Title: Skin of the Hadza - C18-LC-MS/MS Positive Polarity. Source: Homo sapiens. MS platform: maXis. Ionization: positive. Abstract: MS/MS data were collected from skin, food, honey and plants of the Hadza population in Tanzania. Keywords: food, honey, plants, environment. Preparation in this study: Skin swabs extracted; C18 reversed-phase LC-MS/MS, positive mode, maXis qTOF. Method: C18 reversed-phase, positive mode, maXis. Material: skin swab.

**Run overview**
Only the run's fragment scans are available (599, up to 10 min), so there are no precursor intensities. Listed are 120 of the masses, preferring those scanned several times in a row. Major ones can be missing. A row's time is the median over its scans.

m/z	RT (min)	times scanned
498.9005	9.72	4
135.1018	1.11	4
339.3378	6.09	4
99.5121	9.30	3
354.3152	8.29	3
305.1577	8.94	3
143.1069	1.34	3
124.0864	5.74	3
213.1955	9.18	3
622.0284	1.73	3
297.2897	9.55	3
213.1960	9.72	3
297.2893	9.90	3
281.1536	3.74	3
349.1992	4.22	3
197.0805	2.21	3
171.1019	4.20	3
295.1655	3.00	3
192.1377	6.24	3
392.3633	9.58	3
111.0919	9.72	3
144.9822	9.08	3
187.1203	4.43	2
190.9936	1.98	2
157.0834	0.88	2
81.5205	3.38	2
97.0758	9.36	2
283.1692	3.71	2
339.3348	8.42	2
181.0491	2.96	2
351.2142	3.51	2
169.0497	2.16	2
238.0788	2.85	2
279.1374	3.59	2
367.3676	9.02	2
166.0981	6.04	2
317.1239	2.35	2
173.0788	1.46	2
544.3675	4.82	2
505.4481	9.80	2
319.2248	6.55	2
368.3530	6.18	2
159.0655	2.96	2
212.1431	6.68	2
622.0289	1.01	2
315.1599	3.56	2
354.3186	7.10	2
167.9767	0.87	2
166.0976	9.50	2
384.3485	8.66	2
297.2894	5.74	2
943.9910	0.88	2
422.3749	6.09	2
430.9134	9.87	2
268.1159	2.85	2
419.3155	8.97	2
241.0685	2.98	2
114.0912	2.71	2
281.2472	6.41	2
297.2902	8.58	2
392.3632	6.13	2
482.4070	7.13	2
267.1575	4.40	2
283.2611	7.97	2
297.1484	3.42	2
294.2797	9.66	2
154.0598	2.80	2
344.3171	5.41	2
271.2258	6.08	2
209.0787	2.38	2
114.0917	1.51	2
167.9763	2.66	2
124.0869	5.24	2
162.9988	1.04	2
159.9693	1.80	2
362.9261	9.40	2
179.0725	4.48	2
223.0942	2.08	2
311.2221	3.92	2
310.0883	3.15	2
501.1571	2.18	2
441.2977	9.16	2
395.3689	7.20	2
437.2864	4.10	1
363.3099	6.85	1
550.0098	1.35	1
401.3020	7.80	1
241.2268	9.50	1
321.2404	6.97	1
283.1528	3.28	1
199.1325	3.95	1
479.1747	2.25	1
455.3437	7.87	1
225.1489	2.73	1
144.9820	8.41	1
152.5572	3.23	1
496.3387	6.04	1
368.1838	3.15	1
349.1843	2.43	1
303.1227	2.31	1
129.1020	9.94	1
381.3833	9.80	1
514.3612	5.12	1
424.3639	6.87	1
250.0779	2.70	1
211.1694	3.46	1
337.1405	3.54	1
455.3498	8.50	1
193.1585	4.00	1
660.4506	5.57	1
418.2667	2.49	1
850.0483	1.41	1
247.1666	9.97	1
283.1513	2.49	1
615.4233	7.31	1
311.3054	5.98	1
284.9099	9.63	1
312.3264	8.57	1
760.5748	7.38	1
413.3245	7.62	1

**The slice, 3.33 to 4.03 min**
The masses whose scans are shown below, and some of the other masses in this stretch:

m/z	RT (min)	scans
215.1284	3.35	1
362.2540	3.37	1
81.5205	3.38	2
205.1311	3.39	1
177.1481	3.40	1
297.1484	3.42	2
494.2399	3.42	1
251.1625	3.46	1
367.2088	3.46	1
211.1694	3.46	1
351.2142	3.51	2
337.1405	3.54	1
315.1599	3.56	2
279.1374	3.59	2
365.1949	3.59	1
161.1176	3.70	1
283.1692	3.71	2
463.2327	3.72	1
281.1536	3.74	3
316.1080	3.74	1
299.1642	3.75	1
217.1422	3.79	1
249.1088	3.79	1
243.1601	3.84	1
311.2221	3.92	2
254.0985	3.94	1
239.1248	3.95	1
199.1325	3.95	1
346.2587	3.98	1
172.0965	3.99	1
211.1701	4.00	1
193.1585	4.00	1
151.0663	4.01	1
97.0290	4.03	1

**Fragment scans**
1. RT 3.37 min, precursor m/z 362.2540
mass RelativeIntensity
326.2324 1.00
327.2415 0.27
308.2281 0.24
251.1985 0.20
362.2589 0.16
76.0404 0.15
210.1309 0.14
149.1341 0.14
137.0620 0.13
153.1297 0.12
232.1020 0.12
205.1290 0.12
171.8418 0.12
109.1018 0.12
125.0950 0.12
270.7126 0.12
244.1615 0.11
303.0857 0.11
Best ion formula, uncertain: C18H36NO6+.

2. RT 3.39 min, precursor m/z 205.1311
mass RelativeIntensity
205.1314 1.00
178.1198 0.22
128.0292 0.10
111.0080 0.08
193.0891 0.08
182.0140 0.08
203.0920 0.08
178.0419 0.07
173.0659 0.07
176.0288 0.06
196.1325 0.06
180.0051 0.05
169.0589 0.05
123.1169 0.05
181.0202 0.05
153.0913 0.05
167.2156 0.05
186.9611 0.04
The ion is C10H18N2NaO+. This ion alone may not settle the call.

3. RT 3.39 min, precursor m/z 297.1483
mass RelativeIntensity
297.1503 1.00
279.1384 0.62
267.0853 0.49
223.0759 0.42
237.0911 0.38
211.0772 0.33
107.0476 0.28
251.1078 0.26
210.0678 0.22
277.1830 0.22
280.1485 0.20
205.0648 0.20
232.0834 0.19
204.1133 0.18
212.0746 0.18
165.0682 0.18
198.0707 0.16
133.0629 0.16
Best ion formula, uncertain: C19H21O3+.

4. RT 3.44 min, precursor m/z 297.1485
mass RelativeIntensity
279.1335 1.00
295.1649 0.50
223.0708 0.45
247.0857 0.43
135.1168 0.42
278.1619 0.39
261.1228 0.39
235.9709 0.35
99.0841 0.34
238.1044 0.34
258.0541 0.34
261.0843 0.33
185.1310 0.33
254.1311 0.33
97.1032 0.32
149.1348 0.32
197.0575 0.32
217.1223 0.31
Best ion formula, uncertain: C19H21O3+. Some main peaks are unassigned, so the spectrum may be mixed.

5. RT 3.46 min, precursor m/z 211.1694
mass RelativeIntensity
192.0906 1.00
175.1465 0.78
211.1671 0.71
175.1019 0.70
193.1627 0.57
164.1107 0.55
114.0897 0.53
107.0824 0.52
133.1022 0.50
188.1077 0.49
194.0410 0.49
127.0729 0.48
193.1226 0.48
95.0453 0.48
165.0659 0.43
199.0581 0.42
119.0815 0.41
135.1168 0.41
No confident match or formula.

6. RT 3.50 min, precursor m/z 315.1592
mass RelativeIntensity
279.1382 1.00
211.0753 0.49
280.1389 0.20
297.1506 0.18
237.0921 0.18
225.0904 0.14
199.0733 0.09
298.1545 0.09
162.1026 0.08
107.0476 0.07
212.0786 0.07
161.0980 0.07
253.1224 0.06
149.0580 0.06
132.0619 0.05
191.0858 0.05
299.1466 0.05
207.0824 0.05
Tentatively Oc1ccc2cc1Oc1ccc(cc1)CCC(O)CC(O)CC2 or a related isomer (C19H22O4, [M+H]+). (p = 0.51).
Peaks: 297.1506 C19H21O3+ (H2O lost); 279.1382 C19H19O2+ (2 H2O lost); 253.1224 C17H17O2+ (C2H6O2 lost); 237.0921 C16H13O2+; 225.0904 C15H13O2+ (C4H10O2 lost); 211.0753 C14H11O2+ (C5H12O2 lost); 161.0980 C11H13O+ (C8H10O3 lost)
Possible structures for C19H22O4 [M+H]+ (probability): Oc1ccc2cc1Oc1ccc(cc1)CCC(O)CC(O)CC2, p=0.32; Oc1ccc2cc1Oc1ccc(cc1)CCCCC(O)C(O)C2 (in silico), p=0.04; Oc1ccc2cc1Oc1ccc(cc1)C(O)CCCC(O)CC2, p=0.04; Oc1ccc2cc1Oc1ccc(cc1)C(O)CC(O)CCCC2, p=0.03; none of these, p=0.57

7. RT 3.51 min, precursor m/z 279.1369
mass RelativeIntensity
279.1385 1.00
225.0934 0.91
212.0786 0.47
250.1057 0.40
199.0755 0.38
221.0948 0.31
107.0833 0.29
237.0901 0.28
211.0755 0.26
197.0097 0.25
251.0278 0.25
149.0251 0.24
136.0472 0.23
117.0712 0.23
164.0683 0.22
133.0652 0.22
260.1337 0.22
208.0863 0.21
Precursor loses C3H6 to 237.0901, C5H8 to 211.0755. Small ions: 117.0712 C9H9+.

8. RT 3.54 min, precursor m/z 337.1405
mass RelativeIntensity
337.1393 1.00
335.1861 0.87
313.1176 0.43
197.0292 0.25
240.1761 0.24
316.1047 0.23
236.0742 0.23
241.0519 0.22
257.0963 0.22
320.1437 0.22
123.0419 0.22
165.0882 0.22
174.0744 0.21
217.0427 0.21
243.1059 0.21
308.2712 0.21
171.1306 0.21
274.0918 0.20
Appears at about the same time as scan 6, and the two masses fit one molecule, C19H22O4, as [M+H]+ there and [M+Na]+ here. So this ion is probably C19H22NaO4+.

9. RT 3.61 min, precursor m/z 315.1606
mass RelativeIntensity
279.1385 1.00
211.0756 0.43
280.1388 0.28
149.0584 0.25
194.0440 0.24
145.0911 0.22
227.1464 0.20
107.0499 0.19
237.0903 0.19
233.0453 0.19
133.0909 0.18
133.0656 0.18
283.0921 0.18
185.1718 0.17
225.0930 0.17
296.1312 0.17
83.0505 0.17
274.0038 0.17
Ion C19H23O4+, likely [M+H]+ of C19H22O4; structure open. Some main peaks are unassigned, so the spectrum may be mixed.

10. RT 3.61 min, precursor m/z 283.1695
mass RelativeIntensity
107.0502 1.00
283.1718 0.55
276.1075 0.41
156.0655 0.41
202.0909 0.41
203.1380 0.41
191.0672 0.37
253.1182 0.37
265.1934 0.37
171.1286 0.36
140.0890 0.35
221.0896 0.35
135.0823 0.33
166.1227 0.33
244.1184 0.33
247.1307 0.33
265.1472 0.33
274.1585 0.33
Best ion formula, uncertain: C19H23O2+. A better scan would help confirm this. Some main peaks are unassigned, so the spectrum may be mixed.

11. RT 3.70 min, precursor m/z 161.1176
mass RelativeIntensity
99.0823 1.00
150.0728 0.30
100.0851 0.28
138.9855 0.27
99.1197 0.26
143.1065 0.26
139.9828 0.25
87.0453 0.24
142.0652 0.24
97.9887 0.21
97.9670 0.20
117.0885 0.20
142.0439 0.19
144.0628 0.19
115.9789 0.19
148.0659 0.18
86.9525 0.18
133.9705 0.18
Best ion formula, uncertain: C8H17O3+. Some main peaks are unassigned, so the spectrum may be mixed.

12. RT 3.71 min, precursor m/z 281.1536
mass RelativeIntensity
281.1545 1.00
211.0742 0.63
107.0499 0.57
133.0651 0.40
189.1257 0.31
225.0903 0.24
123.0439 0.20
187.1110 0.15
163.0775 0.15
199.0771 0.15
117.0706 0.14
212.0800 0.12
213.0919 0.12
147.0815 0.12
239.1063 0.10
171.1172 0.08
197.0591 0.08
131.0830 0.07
Ion C19H21O2+, likely [M+H]+ of C19H20O2; structure open. (p = 0.79).
Peaks: 281.1545 precursor; 239.1063 C16H15O2+ (C3H6 lost); 225.0903 C15H13O2+ (C4H8 lost); 213.0919 C14H13O2+ (C5H8 lost); 211.0742 C14H11O2+ (C5H10 lost); 199.0771 C13H11O2+ (C6H10 lost); 197.0591 C13H9O2+ (C6H12 lost); 187.1110 C13H15O+ (C6H6O lost); 171.1172 C13H15+ (C6H6O2 lost); 147.0815 C10H11O+ (C9H10O lost); 133.0651 C9H9O+ (C10H12O lost); 123.0439 C7H7O2+ (C12H14 lost); 117.0706 C9H9+ (C10H12O2 lost); 107.0499 C7H7O+ (C12H14O lost)
Possible structures for C19H20O2 [M+H]+ (probability): Oc1ccc2cc1Oc1ccc(cc1)CCCC=CCC2, p=0.46; none of these, p=0.54

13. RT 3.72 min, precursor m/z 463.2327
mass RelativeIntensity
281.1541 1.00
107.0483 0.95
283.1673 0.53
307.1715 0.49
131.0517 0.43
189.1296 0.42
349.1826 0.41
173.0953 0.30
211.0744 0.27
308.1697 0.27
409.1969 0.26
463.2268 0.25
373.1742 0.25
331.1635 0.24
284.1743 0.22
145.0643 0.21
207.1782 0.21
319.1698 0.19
Precursor loses C6H12O6 to 283.1673.

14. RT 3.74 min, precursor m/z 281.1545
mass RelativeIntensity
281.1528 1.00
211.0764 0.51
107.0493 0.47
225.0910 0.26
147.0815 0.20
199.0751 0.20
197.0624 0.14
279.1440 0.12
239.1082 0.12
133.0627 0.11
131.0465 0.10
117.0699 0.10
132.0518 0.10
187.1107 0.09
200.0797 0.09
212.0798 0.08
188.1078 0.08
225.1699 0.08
Best ion formula, uncertain: C19H21O2+.

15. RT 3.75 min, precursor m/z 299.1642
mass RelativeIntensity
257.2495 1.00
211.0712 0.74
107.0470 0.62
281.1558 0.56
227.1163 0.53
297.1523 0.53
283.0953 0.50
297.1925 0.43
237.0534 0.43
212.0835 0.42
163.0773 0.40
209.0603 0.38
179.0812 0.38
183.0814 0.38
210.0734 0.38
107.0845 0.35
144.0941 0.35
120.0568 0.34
Best ion formula, uncertain: C19H23O3+. Some main peaks are unassigned, so the spectrum may be mixed.

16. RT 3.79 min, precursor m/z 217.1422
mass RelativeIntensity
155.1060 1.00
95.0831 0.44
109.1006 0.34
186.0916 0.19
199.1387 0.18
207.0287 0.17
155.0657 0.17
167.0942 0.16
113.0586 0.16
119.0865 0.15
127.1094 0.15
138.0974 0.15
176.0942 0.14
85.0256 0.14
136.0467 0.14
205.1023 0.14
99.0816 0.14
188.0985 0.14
Best ion formula, uncertain: C11H21O4+. A better scan would help confirm this. Some main peaks are unassigned, so the spectrum may be mixed.

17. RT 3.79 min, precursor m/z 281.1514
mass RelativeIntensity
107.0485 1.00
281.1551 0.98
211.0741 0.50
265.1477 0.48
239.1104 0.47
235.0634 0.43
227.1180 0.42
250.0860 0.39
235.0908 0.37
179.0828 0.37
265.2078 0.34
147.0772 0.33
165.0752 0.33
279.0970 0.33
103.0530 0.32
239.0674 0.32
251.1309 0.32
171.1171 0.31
Precursor loses 3 H2O to 227.1180.

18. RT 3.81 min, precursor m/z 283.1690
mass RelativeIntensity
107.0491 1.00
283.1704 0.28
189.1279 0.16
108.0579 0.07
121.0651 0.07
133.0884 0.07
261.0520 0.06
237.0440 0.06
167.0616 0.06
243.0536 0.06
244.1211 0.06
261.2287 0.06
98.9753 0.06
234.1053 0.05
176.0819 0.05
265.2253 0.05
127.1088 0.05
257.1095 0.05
Best ion formula, uncertain: C19H23O2+. (p = 0.54).
Peaks: 283.1704 precursor; 189.1279 C13H17O+ (C6H6O lost); 121.0651 C8H9O+ (C11H14O lost); 107.0491 C7H7O+ (C12H16O lost)

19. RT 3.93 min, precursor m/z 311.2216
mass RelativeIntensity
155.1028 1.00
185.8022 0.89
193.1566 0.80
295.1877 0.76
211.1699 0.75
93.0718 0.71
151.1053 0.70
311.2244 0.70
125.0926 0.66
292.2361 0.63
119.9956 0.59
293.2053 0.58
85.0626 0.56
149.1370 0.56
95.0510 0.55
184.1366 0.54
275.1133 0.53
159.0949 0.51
Best ion formula, uncertain: C18H31O4+. A better scan would help confirm this. Some main peaks are unassigned, so the spectrum may be mixed.

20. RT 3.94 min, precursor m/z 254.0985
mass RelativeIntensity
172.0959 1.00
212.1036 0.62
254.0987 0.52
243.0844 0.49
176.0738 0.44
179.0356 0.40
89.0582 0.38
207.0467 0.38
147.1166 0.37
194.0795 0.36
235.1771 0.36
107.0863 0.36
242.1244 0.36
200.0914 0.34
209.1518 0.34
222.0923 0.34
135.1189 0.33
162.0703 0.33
Best ion formula, uncertain: C10H17NNaO5+. This ion alone may not settle the call.

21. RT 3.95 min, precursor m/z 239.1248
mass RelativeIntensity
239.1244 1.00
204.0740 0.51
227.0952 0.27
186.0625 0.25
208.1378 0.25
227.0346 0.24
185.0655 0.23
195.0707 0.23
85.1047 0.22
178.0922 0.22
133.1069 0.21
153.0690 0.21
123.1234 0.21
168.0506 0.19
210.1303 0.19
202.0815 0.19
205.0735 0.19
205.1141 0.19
Best ion formula, uncertain: C11H20NaO4+. This ion alone may not settle the call. Some main peaks are unassigned, so the spectrum may be mixed.

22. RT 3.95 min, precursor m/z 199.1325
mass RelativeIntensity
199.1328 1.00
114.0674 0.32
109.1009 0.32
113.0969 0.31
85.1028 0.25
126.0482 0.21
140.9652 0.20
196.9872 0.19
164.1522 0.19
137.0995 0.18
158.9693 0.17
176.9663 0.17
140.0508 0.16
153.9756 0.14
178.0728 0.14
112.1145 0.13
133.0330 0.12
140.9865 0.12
Best ion formula, uncertain: C11H19O3+. A better scan would help confirm this.

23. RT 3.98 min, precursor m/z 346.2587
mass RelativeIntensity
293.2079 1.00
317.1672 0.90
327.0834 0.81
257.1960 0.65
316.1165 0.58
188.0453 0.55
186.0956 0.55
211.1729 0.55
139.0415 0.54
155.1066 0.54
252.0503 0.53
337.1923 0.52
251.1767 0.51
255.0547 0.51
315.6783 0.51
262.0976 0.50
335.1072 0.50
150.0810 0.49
Best ion formula, uncertain: C18H36NO5+. The call may need more than this one scan. Some main peaks are unassigned, so the spectrum may be mixed.

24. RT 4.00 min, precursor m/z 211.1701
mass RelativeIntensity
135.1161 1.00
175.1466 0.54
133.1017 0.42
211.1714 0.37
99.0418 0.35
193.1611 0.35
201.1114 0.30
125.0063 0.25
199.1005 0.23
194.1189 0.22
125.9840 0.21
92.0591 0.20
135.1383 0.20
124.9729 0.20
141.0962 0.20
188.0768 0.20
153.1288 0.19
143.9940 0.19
The ion is C13H23O2+. Some main peaks are unassigned, so the spectrum may be mixed.

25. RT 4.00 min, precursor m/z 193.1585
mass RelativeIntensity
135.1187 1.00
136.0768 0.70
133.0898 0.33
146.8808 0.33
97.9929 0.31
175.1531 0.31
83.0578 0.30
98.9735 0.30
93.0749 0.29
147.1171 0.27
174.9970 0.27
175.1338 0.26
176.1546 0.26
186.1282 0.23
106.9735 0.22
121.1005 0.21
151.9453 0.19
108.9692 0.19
Precursor loses C2H6O to 147.1171. Small ions: 147.1171 C11H15+.

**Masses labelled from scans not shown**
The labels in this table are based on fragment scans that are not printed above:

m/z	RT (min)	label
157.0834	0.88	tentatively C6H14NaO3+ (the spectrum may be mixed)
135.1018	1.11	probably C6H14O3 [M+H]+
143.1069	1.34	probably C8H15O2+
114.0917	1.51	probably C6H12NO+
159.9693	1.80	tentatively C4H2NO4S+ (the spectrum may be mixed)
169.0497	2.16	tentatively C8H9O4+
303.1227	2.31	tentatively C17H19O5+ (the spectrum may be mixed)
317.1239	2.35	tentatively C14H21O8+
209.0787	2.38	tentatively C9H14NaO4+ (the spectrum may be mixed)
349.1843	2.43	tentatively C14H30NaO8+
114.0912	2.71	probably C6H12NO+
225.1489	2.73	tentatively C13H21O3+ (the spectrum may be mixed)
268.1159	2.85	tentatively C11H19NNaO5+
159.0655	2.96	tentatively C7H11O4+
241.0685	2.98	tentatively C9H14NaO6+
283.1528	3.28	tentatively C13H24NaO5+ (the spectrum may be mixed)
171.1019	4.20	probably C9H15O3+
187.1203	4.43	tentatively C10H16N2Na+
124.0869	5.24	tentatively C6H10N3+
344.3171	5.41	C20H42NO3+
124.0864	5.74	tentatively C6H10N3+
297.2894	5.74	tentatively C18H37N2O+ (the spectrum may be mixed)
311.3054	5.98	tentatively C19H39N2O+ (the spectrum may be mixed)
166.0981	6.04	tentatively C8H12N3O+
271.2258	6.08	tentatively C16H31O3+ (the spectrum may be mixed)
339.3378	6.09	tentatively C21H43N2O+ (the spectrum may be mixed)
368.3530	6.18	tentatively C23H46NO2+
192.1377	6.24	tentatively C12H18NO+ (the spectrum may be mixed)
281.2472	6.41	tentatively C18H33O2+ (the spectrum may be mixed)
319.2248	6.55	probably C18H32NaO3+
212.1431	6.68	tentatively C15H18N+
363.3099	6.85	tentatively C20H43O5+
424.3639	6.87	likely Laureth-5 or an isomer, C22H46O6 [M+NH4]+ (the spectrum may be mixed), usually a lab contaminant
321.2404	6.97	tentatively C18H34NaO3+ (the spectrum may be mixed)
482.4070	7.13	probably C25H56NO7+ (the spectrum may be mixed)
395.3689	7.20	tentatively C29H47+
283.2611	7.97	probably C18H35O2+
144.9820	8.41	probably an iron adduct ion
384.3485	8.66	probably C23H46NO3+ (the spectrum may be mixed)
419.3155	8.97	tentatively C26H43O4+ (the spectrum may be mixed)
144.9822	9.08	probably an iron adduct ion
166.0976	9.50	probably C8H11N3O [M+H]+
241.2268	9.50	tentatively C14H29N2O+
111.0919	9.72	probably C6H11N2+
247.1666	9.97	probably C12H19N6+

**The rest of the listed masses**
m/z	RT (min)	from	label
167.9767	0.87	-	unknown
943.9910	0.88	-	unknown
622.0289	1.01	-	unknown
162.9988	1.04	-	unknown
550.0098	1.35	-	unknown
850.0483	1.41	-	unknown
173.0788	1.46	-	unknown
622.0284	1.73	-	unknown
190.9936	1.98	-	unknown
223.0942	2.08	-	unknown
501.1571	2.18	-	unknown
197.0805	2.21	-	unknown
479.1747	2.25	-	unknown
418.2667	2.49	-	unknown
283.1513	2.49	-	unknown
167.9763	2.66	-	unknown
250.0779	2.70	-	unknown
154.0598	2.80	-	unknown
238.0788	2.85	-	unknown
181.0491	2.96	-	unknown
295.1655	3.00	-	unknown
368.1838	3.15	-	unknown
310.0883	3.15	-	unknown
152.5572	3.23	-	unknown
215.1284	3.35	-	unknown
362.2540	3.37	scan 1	tentatively C18H36NO6+
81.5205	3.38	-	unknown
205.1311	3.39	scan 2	probably C10H18N2NaO+
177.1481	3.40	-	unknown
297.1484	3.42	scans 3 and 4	tentatively C19H21O3+
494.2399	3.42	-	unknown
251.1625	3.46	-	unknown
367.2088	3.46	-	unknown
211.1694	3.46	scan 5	unknown
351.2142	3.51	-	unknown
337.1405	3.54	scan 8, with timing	probably [M+Na]+ of the molecule that gives 315.1599 (tentatively Oc1ccc2cc1Oc1ccc(cc1)CCC(O)CC(O)CC2 or an isomer)
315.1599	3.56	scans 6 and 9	tentatively Oc1ccc2cc1Oc1ccc(cc1)CCC(O)CC(O)CC2 or an isomer, C19H22O4 [M+H]+
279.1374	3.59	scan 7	unknown
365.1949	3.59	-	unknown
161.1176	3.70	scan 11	tentatively C8H17O3+ (the spectrum may be mixed)
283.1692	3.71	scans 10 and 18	tentatively C19H23O2+ (the spectrum may be mixed)
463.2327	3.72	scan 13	unknown
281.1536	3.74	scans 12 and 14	probably C19H20O2 [M+H]+
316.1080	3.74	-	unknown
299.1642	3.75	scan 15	tentatively C19H23O3+ (the spectrum may be mixed)
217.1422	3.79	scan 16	tentatively C11H21O4+ (the spectrum may be mixed)
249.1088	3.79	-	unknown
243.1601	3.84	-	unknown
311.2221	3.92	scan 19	tentatively C18H31O4+ (the spectrum may be mixed)
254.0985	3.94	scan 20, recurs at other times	tentatively C10H17NNaO5+ (perhaps background, or a peak's tail)
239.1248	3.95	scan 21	tentatively C11H20NaO4+ (the spectrum may be mixed)
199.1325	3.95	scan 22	tentatively C11H19O3+
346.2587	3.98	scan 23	tentatively C18H36NO5+ (the spectrum may be mixed)
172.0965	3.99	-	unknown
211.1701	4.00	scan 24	probably C13H23O2+ (the spectrum may be mixed)
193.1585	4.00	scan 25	unknown
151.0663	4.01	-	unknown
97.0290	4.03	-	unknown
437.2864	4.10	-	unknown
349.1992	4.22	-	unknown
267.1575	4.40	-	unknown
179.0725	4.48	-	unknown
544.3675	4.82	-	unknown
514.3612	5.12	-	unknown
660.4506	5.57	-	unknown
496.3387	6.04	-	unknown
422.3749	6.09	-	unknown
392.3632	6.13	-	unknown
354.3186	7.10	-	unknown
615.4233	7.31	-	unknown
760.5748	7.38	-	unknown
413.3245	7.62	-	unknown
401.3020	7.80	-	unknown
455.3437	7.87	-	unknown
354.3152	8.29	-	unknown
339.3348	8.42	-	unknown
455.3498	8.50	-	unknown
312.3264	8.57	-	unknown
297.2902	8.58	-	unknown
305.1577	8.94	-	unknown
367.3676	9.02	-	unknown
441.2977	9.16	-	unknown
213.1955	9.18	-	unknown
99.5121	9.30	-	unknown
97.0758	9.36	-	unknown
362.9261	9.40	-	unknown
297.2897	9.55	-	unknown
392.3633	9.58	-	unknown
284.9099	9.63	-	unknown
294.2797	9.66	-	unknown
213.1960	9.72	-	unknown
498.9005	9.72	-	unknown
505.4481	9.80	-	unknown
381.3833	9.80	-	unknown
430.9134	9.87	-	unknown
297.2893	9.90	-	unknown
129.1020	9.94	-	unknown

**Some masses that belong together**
- At 3.56 min, 2 masses probably come from one molecule, tentatively Oc1ccc2cc1Oc1ccc(cc1)CCC(O)CC(O)CC2 or an isomer (C19H22O4): 315.1599 [M+H]+ and 337.1405 [M+Na]+.